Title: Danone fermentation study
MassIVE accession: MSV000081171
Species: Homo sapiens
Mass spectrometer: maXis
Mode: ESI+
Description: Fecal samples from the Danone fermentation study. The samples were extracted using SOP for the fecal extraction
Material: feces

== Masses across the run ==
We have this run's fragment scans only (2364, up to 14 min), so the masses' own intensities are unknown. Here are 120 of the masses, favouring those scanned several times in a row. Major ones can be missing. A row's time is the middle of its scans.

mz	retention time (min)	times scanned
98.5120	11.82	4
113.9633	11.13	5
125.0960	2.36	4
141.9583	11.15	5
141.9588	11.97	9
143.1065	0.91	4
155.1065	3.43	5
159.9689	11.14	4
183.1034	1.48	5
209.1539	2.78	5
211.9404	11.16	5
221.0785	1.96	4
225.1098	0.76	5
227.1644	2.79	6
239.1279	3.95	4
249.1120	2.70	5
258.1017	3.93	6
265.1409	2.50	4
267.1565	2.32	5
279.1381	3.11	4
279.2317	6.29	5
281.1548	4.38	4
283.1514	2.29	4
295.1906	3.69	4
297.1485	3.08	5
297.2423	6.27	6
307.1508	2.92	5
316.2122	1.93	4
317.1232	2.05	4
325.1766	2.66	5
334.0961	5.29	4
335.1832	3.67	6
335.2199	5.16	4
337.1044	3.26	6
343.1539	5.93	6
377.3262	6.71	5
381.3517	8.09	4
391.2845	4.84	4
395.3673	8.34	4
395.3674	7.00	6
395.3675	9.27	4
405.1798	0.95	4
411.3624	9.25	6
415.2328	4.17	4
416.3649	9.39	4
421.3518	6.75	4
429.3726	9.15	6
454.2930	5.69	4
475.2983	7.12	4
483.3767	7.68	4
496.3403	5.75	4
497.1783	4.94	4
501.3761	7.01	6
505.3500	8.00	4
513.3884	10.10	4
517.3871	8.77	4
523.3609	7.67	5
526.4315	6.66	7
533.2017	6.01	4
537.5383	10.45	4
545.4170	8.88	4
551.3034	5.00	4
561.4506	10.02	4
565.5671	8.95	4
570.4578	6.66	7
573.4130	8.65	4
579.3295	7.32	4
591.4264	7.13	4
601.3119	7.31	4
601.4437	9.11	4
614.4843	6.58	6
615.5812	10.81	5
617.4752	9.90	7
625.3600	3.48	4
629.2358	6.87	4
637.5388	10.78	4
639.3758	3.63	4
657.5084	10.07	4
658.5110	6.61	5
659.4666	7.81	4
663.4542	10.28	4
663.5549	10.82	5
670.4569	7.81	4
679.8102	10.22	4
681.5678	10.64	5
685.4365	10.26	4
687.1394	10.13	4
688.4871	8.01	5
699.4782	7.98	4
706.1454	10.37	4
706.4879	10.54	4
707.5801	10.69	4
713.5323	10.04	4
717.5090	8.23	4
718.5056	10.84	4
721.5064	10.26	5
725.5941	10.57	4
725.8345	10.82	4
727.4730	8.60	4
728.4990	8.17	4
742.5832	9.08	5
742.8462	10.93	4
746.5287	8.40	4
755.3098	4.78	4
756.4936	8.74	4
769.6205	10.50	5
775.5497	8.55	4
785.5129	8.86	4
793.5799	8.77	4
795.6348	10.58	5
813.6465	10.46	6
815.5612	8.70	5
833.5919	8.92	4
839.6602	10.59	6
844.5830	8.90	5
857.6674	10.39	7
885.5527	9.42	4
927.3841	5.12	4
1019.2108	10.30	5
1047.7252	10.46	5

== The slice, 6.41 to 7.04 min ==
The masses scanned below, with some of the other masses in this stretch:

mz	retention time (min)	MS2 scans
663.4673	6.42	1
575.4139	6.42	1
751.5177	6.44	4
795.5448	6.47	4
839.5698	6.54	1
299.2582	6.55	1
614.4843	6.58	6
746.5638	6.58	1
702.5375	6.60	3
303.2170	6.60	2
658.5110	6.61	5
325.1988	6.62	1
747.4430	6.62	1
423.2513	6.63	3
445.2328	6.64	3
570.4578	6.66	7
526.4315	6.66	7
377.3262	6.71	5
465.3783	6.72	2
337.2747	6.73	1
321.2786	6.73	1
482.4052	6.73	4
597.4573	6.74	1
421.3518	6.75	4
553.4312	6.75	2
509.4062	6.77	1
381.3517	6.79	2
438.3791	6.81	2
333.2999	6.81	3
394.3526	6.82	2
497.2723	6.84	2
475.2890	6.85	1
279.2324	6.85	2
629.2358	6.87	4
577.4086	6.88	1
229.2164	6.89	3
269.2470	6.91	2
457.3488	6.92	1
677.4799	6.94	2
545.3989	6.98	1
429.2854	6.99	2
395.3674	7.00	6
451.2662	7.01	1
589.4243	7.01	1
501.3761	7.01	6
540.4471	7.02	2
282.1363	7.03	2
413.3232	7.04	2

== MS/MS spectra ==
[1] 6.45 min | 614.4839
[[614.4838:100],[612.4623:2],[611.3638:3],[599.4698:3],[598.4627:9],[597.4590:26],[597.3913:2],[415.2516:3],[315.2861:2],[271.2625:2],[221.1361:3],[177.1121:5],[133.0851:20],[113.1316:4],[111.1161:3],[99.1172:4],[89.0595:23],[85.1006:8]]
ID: [M+NH4]+ of C31H64O10; a weak lead is CCCCCCCCCCCCCOCCOCCOCCOCCOCCOCCOCCOCCOCCO or something close to it. Estimated probability 0.51.
Possible structures for C31H64O10 [M+NH4]+ (probability): CCCCCCCCCCCCCOCCOCCOCCOCCOCCOCCOCCOCCOCCO, p=0.37; CC(C)CCCCCCCCCCOCCOCCOCCOCCOCCOCCOCCOCCOCCO, p=0.06; CCCCCCCCCCC(C)COCCOCCOCCOCCOCCOCCOCCOCCOCCO, p=0.04; not listed, p=0.53
Peaks: 614.4838 C31H68NO10+ (precursor); 597.4590 C31H65O10+ (loss of NH3); 415.2516 C18H39O10+; 271.2625 C17H35O2+; 177.1121 C8H17O4+; 133.0851 C6H13O3+; 113.1316 C8H17+; 111.1161 C8H15+; 99.1172 C7H15+; 89.0595 C4H9O2+; 85.1006 C6H13+

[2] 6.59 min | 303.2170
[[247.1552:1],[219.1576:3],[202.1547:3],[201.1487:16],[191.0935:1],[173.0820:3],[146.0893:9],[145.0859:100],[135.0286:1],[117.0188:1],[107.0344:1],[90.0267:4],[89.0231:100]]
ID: [M+H]+ of C16H30O5, probably dibutyl 2-butoxybutanedioate, CCCCOC(=O)CC(OCCCC)C(=O)OCCCC. Estimated probability 0.72.
Possible structures for C16H30O5 [M+H]+ (probability): dibutyl 2-butoxybutanedioate, CCCCOC(=O)CC(OCCCC)C(=O)OCCCC, p=0.72; bis(2-methylpropyl) 2-(2-methylpropoxy)butanedioate, CC(C)COC(=O)CC(OCC(C)C)C(=O)OCC(C)C, p=0.03; not listed, p=0.25
Peaks: 201.1487 C11H21O3+; 145.0859 C7H13O3+; 89.0231 C3H5O3+

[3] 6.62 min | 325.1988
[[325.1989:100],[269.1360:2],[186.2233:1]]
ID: Comes out with scan 2, and the two masses fit one molecule, C16H30O5, as [M+H]+ there and [M+Na]+ here. Tentatively dibutyl 2-butoxybutanedioate, CCCCOC(=O)CC(OCCCC)C(=O)OCCCC (C16H30O5, [M+Na]+). Another ion of the same compound would help confirm this. Estimated probability 0.67.
Peaks: 325.1989 C16H30NaO5+ (precursor); 269.1360 C12H22NaO5+ (loss of C4H8)

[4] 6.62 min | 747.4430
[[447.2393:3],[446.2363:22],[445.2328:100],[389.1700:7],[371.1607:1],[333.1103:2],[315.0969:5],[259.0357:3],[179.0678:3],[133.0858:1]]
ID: Ranked ion formulas (unconfirmed): C40H63N2O11+, score 0.09.

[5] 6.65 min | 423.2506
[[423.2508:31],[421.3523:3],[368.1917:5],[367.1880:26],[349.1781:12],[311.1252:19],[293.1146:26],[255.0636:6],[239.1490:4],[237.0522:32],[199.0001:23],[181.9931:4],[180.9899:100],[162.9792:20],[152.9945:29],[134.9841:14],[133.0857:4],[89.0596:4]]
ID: [M+H]+ of C20H39O7P, probably dibutyl 2-dibutoxyphosphorylbutanedioate, CCCCOC(=O)CC(C(=O)OCCCC)P(=O)(OCCCC)OCCCC. Estimated probability 0.76.
Possible structures for C20H39O7P [M+H]+ (probability): dibutyl 2-dibutoxyphosphorylbutanedioate, CCCCOC(=O)CC(C(=O)OCCCC)P(=O)(OCCCC)OCCCC, p=0.76; not listed, p=0.24
Peaks: 423.2508 C20H40O7P+ (precursor); 367.1880 C16H32O7P+ (loss of C4H8); 349.1781 C16H30O6P+ (loss of C4H10O); 311.1252 C12H24O7P+; 293.1146 C12H22O6P+; 255.0636 C8H16O7P+; 237.0522 C8H14O6P+; 199.0001 C4H8O7P+; 180.9899 C4H6O6P+; 162.9792 C4H4O5P+; 152.9945 C3H6O5P+; 134.9841 C3H4O4P+; 133.0857 C6H13O3+; 89.0596 C4H9O2+

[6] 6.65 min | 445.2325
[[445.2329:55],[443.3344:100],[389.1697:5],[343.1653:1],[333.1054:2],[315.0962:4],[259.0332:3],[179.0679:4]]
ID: Comes out with scan 5, and the two masses fit one molecule, C20H39O7P, as [M+H]+ there and [M+Na]+ here. So this ion is probably C20H39NaO7P+.

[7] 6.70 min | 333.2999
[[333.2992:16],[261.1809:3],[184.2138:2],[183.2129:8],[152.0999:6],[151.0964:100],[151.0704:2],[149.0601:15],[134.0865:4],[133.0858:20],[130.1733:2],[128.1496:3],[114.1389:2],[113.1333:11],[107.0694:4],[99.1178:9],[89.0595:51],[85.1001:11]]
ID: Likely formula C19H40O4 ([M+H]+, ion C19H41O4+). This scan alone may not settle the call. Estimated probability 0.88.
Possible structures for C19H40O4 [M+H]+ (probability): 2-[2-(2-tridecoxyethoxy)ethoxy]ethanol, CCCCCCCCCCCCCOCCOCCOCCO, p=0.41; 2-[2-[2-(11-methyldodecoxy)ethoxy]ethoxy]ethanol, CC(C)CCCCCCCCCCOCCOCCOCCO, p=0.04; not listed, p=0.55
Peaks: 333.2992 C19H41O4+ (precursor); 151.0964 C6H15O4+; 113.1333 C8H17+; 85.1001 C6H13+

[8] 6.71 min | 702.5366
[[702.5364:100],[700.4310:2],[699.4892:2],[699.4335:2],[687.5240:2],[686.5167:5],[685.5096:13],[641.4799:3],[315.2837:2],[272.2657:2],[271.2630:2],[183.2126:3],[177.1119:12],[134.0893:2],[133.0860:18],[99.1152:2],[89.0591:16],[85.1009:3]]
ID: [M+NH4]+ of C35H72O12; a weak lead is CCCCCCCCCCCCCOCCOCCOCCOCCOCCOCCOCCOCCOCCOCCOCCO or something close to it. Estimated probability 0.51. Class: Organooxygen compounds.
Possible structures for C35H72O12 [M+NH4]+ (probability): CCCCCCCCCCCCCOCCOCCOCCOCCOCCOCCOCCOCCOCCOCCOCCO, p=0.41; CC(C)CCCCCCCCCCOCCOCCOCCOCCOCCOCCOCCOCCOCCOCCOCCO, p=0.07; not listed, p=0.52
Peaks: 702.5364 C35H76NO12+ (precursor); 685.5096 C35H73O12+ (loss of NH3); 641.4799 C33H69O11+ (loss of C2H7NO); 271.2630 C17H35O2+; 177.1119 C8H17O4+; 133.0860 C6H13O3+; 89.0591 C4H9O2+; 85.1009 C6H13+

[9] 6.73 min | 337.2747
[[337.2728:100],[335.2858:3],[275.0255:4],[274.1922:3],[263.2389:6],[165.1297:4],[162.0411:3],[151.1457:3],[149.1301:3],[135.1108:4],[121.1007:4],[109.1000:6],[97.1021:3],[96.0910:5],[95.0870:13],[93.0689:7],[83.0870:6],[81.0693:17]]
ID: Composition C21H37O3+; not identified further.

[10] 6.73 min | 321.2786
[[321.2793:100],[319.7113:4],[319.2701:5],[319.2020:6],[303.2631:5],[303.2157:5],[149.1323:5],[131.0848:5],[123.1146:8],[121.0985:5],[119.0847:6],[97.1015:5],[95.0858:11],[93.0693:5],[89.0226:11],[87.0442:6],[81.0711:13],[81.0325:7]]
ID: Composition C21H37O2+; not identified further.

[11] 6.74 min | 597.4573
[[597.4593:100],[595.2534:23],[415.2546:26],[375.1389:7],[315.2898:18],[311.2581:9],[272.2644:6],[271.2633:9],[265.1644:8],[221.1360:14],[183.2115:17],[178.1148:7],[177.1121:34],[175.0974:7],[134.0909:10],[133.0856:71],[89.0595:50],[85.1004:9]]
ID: Likely formula C31H64O10 ([M+H]+, ion C31H65O10+). Estimated probability 0.81.
Possible structures for C31H64O10 [M+H]+ (probability): CCCCCCCCCCCCCOCCOCCOCCOCCOCCOCCOCCOCCOCCO, p=0.35; CCCCCCCCCCC(C)COCCOCCOCCOCCOCCOCCOCCOCCOCCO, p=0.04; CC(C)CCCCCCCCCCOCCOCCOCCOCCOCCOCCOCCOCCOCCO, p=0.04; CCCCCCCC(CCCCC)OCCOCCOCCOCCOCCOCCOCCOCCOCCO, p=0.03; not listed, p=0.54
Peaks: 597.4593 C31H65O10+ (precursor); 415.2546 C18H39O10+; 315.2898 C19H39O3+; 311.2581 C19H35O3+; 271.2633 C17H35O2+; 265.1644 C12H25O6+; 183.2115 C13H27+; 177.1121 C8H17O4+; 133.0856 C6H13O3+; 89.0595 C4H9O2+; 85.1004 C6H13+

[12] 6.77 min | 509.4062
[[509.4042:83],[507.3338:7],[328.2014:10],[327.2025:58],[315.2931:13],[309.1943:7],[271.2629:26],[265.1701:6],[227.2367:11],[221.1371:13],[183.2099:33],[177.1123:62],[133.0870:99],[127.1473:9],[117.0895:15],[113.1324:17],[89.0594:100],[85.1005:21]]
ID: Likely formula C27H56O8 ([M+H]+, ion C27H57O8+). Estimated probability 0.88.
Possible structures for C27H56O8 [M+H]+ (probability): CCCCCCCCCCCCCOCCOCCOCCOCCOCCOCCOCCO, p=0.27; CC(C)CCCCCCCCCCOCCOCCOCCOCCOCCOCCOCCO, p=0.11; not listed, p=0.62
Peaks: 509.4042 C27H57O8+ (precursor); 327.2025 C14H31O8+; 271.2629 C17H35O2+; 227.2367 C15H31O+; 183.2099 C13H27+; 127.1473 C9H19+; 113.1324 C8H17+; 85.1005 C6H13+

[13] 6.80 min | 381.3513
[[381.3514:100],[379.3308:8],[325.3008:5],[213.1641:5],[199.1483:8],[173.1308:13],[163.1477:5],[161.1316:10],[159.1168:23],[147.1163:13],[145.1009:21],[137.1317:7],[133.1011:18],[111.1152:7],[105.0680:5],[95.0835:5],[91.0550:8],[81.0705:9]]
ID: Ion formula probably C28H45+. Estimated probability 0.60.
Possible structures for C28H44 [M+H]+ (probability): C=C(CCC(C)C1CCC2C3CC=C4C=CCCC4(C)C3CCC12C)C(C)C, p=0.14; CC(C)C(C)CCC(C)C1CCC2C3C=CC4=CC=CCC4(C)C3CCC12C, p=0.07; CC=C(C)C1CCC2C3CCC4CC5(CCC4(C)C3=CCC12C)CC5(C)CC, p=0.04; not listed, p=0.75
Peaks: 381.3514 C28H45+ (precursor); 213.1641 C16H21+; 199.1483 C15H19+; 163.1477 C12H19+; 161.1316 C12H17+; 159.1168 C12H15+; 147.1163 C11H15+; 145.1009 C11H13+; 137.1317 C10H17+; 133.1011 C10H13+; 91.0550 C7H7+; 81.0705 C6H9+

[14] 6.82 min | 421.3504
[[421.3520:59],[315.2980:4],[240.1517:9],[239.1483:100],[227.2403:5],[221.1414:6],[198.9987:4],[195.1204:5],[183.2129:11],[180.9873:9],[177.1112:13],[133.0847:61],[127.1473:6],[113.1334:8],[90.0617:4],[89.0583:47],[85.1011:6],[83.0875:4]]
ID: Fragments with one fitting formula: 127.1473 C9H19+, 85.1011 C6H13+.

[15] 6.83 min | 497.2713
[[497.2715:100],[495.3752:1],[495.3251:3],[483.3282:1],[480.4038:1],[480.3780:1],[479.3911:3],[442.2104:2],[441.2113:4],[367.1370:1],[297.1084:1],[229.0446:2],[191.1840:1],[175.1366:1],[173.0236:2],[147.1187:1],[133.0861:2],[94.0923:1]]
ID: Ion formula probably C28H42NaO4S+. This scan alone may not settle the call.

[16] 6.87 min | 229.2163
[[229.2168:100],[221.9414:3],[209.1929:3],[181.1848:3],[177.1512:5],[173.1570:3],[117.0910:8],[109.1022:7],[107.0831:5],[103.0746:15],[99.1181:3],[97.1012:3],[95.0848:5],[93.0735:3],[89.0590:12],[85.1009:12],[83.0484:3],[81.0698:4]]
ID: Composition C14H29O2+; not identified further. Possibly formed in the source.

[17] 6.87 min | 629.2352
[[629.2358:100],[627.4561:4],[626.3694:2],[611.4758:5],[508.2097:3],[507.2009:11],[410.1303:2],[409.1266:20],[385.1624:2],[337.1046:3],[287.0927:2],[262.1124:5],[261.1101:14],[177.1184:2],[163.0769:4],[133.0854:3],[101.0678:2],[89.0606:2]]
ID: Ion formula probably C34H38NaO10+. Estimated probability 0.65.
Peaks: 629.2358 C34H38NaO10+ (precursor); 508.2097 C29H32O8+•; 261.1101 C13H18NaO4+

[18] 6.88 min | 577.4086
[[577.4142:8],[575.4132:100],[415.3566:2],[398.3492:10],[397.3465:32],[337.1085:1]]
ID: Ion formula probably C34H57O7+. This scan alone may not settle the call. Much of the strong signal is not assigned to this ion.

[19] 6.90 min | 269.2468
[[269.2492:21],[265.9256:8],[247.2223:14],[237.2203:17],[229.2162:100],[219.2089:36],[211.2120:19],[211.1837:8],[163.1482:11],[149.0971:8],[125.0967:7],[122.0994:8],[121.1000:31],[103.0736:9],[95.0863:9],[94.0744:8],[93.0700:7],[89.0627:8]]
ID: Ion formula probably C17H33O2+. Estimated probability 0.84.
Peaks: 269.2492 C17H33O2+ (precursor); 237.2203 C16H29O+ (loss of CH4O); 229.2162 C14H29O2+ (loss of C3H4); 125.0967 C8H13O+; 95.0863 C7H11+; 93.0700 C7H9+

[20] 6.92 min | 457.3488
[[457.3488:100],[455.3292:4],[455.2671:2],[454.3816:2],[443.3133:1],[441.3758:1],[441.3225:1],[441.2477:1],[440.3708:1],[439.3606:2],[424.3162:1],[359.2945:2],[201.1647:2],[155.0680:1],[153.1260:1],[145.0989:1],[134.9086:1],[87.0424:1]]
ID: Not annotated.

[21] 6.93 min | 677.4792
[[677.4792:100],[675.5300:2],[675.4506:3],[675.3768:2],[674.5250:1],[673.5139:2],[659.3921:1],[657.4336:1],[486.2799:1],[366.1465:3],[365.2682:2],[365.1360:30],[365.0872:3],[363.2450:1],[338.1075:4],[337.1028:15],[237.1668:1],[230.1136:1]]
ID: Ion formula probably C34H70NaO11+. Another ion of the same compound would help confirm this.

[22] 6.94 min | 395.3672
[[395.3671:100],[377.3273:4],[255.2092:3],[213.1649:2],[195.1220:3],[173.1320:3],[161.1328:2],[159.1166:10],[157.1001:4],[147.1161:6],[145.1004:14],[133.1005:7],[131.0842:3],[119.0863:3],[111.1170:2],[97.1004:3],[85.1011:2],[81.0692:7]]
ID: Ion formula probably C29H47+. Estimated probability 0.88.
Possible structures (probability): Ikshusterol, CCC(CCC(C)C1CCC2C3C(O)C=C4CC(O)CCC4(C)C3CCC12C)C(C)C as [M+H-2H2O]+, p=0.19; Stigmast-4-ene-3,6-diol, CCC(CCC(C)C1CCC2C3CC(O)C4=CC(O)CCC4(C)C3CCC12C)C(C)C as [M+H-2H2O]+, p=0.04; CCC(CCC(C)C1CCC2C3C=CC4=CC=CCC4(C)C3CCC12C)C(C)C as [M+H]+, p=0.04; not listed, p=0.73
Peaks: 395.3671 C29H47+ (precursor); 255.2092 C19H27+; 173.1320 C13H17+; 161.1328 C12H17+; 159.1166 C12H15+; 157.1001 C12H13+; 147.1161 C11H15+; 145.1004 C11H13+; 133.1005 C10H13+; 119.0863 C9H11+; 111.1170 C8H15+; 97.1004 C7H13+; 85.1011 C6H13+; 81.0692 C6H9+

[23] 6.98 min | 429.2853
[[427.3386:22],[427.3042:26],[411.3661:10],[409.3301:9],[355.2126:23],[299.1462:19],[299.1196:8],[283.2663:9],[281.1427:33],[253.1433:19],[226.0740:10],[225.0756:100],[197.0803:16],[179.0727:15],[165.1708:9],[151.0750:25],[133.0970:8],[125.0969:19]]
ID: Likely formula C23H40O7 ([M+H]+, ion C23H41O7+). This scan alone may not settle the call. Estimated probability 0.87.
Peaks: 355.2126 C19H31O6+ (loss of C4H10O); 253.1433 C14H21O4+; 225.0756 C11H13O5+; 197.0803 C10H13O4+; 151.0750 C9H11O2+; 125.0969 C8H13O+

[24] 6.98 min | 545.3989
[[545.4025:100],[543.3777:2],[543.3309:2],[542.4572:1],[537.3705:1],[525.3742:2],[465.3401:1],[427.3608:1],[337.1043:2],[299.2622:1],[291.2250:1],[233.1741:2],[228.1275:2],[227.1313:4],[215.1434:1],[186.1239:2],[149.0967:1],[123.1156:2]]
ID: Fragments with one fitting formula: 149.0967 C10H13O+.

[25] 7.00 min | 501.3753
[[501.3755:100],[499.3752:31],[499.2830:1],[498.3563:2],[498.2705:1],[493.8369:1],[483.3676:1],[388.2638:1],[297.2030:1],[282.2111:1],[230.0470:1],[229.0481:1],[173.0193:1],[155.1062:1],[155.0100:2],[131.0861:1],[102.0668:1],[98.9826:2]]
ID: Ion formula probably C26H54NaO7+. Another ion of the same compound would help confirm this.

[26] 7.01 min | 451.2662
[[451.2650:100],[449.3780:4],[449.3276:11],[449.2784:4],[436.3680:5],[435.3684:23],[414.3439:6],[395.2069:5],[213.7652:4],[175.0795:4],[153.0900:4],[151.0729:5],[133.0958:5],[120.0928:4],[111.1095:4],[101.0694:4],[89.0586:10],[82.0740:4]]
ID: Elutes with scan 23, and the two masses fit one molecule, C23H40O7, as [M+H]+ there and [M+Na]+ here. That would make the ion C23H40NaO7+.

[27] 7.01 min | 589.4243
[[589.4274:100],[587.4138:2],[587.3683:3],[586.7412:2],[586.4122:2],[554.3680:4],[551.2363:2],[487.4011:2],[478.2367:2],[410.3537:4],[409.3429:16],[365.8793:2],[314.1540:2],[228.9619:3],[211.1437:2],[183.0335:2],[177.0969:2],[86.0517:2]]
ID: Ion formula probably C39H57O4+. This scan alone may not settle the call.

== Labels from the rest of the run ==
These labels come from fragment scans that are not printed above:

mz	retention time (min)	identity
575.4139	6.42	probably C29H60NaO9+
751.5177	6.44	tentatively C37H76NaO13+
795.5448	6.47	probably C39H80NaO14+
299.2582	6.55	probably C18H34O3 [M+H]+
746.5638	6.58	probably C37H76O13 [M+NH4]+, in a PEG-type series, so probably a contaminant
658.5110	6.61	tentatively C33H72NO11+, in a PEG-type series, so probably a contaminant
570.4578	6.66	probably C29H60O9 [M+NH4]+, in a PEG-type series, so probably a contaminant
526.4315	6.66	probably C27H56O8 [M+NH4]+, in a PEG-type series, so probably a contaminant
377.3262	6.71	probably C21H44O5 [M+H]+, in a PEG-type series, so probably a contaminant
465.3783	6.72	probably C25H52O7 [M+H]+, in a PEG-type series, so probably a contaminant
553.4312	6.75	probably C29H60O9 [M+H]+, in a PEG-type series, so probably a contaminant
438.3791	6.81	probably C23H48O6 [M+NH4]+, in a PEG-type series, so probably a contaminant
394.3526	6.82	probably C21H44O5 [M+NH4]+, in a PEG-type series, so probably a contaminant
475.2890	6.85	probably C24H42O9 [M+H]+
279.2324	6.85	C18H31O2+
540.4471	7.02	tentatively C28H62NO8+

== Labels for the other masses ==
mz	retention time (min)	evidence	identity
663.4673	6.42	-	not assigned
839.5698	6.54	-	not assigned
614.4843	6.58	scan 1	tentatively CCCCCCCCCCCCCOCCOCCOCCOCCOCCOCCOCCOCCOCCO or an isomer, C31H64O10 [M+NH4]+, usually a lab contaminant
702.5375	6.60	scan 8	tentatively CCCCCCCCCCCCCOCCOCCOCCOCCOCCOCCOCCOCCOCCOCCOCCO or an isomer, C35H72O12 [M+NH4]+, usually a lab contaminant
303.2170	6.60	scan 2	likely dibutyl 2-butoxybutanedioate, C16H30O5 [M+H]+, usually a lab contaminant
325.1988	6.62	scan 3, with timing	probably [M+Na]+ of the molecule that gives 303.2170 (likely dibutyl 2-butoxybutanedioate), usually a lab contaminant
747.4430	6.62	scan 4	not assigned
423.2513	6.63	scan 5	likely dibutyl 2-dibutoxyphosphorylbutanedioate, C20H39O7P [M+H]+, usually a lab contaminant
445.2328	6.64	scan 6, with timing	probably [M+Na]+ of the molecule that gives 423.2513 (likely dibutyl 2-dibutoxyphosphorylbutanedioate), usually a lab contaminant
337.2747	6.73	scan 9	probably C21H37O3+
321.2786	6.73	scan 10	probably C21H37O2+
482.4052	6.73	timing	probably [M+NH4]+ of the molecule that gives 465.3783 (C25H52O7), in a PEG-type series, so probably a contaminant
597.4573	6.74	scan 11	probably C31H64O10 [M+H]+, in a PEG-type series, so probably a contaminant
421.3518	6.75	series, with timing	probably [M+H]+ of the molecule that gives 438.3791 (C23H48O6), in a PEG-type series, so probably a contaminant
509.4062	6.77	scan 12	probably C27H56O8 [M+H]+, in a PEG-type series, so probably a contaminant
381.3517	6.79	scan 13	tentatively C28H45+
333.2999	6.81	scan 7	probably C19H40O4 [M+H]+, in a PEG-type series, so probably a contaminant
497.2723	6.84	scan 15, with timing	tentatively C28H42NaO4S+, though it may just be [M+Na]+ of the molecule that gives 475.2890 (C24H42O9)
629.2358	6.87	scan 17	tentatively C34H38NaO10+
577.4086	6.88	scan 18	tentatively C34H57O7+ (the spectrum may be mixed)
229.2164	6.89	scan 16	probably C14H29O2+
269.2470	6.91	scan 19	tentatively C17H33O2+
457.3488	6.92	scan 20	not assigned
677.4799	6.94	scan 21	tentatively C34H70NaO11+
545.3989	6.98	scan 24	not assigned
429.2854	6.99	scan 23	probably C23H40O7 [M+H]+
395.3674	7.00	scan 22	tentatively C29H47+
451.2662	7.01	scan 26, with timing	probably [M+Na]+ of the molecule that gives 429.2854 (C23H40O7)
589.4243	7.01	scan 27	tentatively C39H57O4+
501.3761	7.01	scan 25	tentatively C26H54NaO7+
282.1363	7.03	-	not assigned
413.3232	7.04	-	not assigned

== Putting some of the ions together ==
- At 6.60 min, 2 masses probably come from one molecule, likely dibutyl 2-butoxybutanedioate (C16H30O5), usually a lab contaminant: 303.2170 [M+H]+ and 325.1988 [M+Na]+.
- At 6.63 min, 2 masses probably come from one molecule, likely dibutyl 2-dibutoxyphosphorylbutanedioate (C20H39O7P), usually a lab contaminant: 423.2513 [M+H]+ and 445.2328 [M+Na]+.
- At 6.72 min, 2 masses probably come from one molecule, C25H52O7, in a PEG-type series, so probably a contaminant: 465.3783 [M+H]+ and 482.4052 [M+NH4]+.
- At 6.81 min, 2 masses probably come from one molecule, C23H48O6, in a PEG-type series, so probably a contaminant: 438.3791 [M+NH4]+ and 421.3518 [M+H]+.
- At 6.99 min, 2 masses probably come from one molecule, C23H40O7: 429.2854 [M+H]+ and 451.2662 [M+Na]+.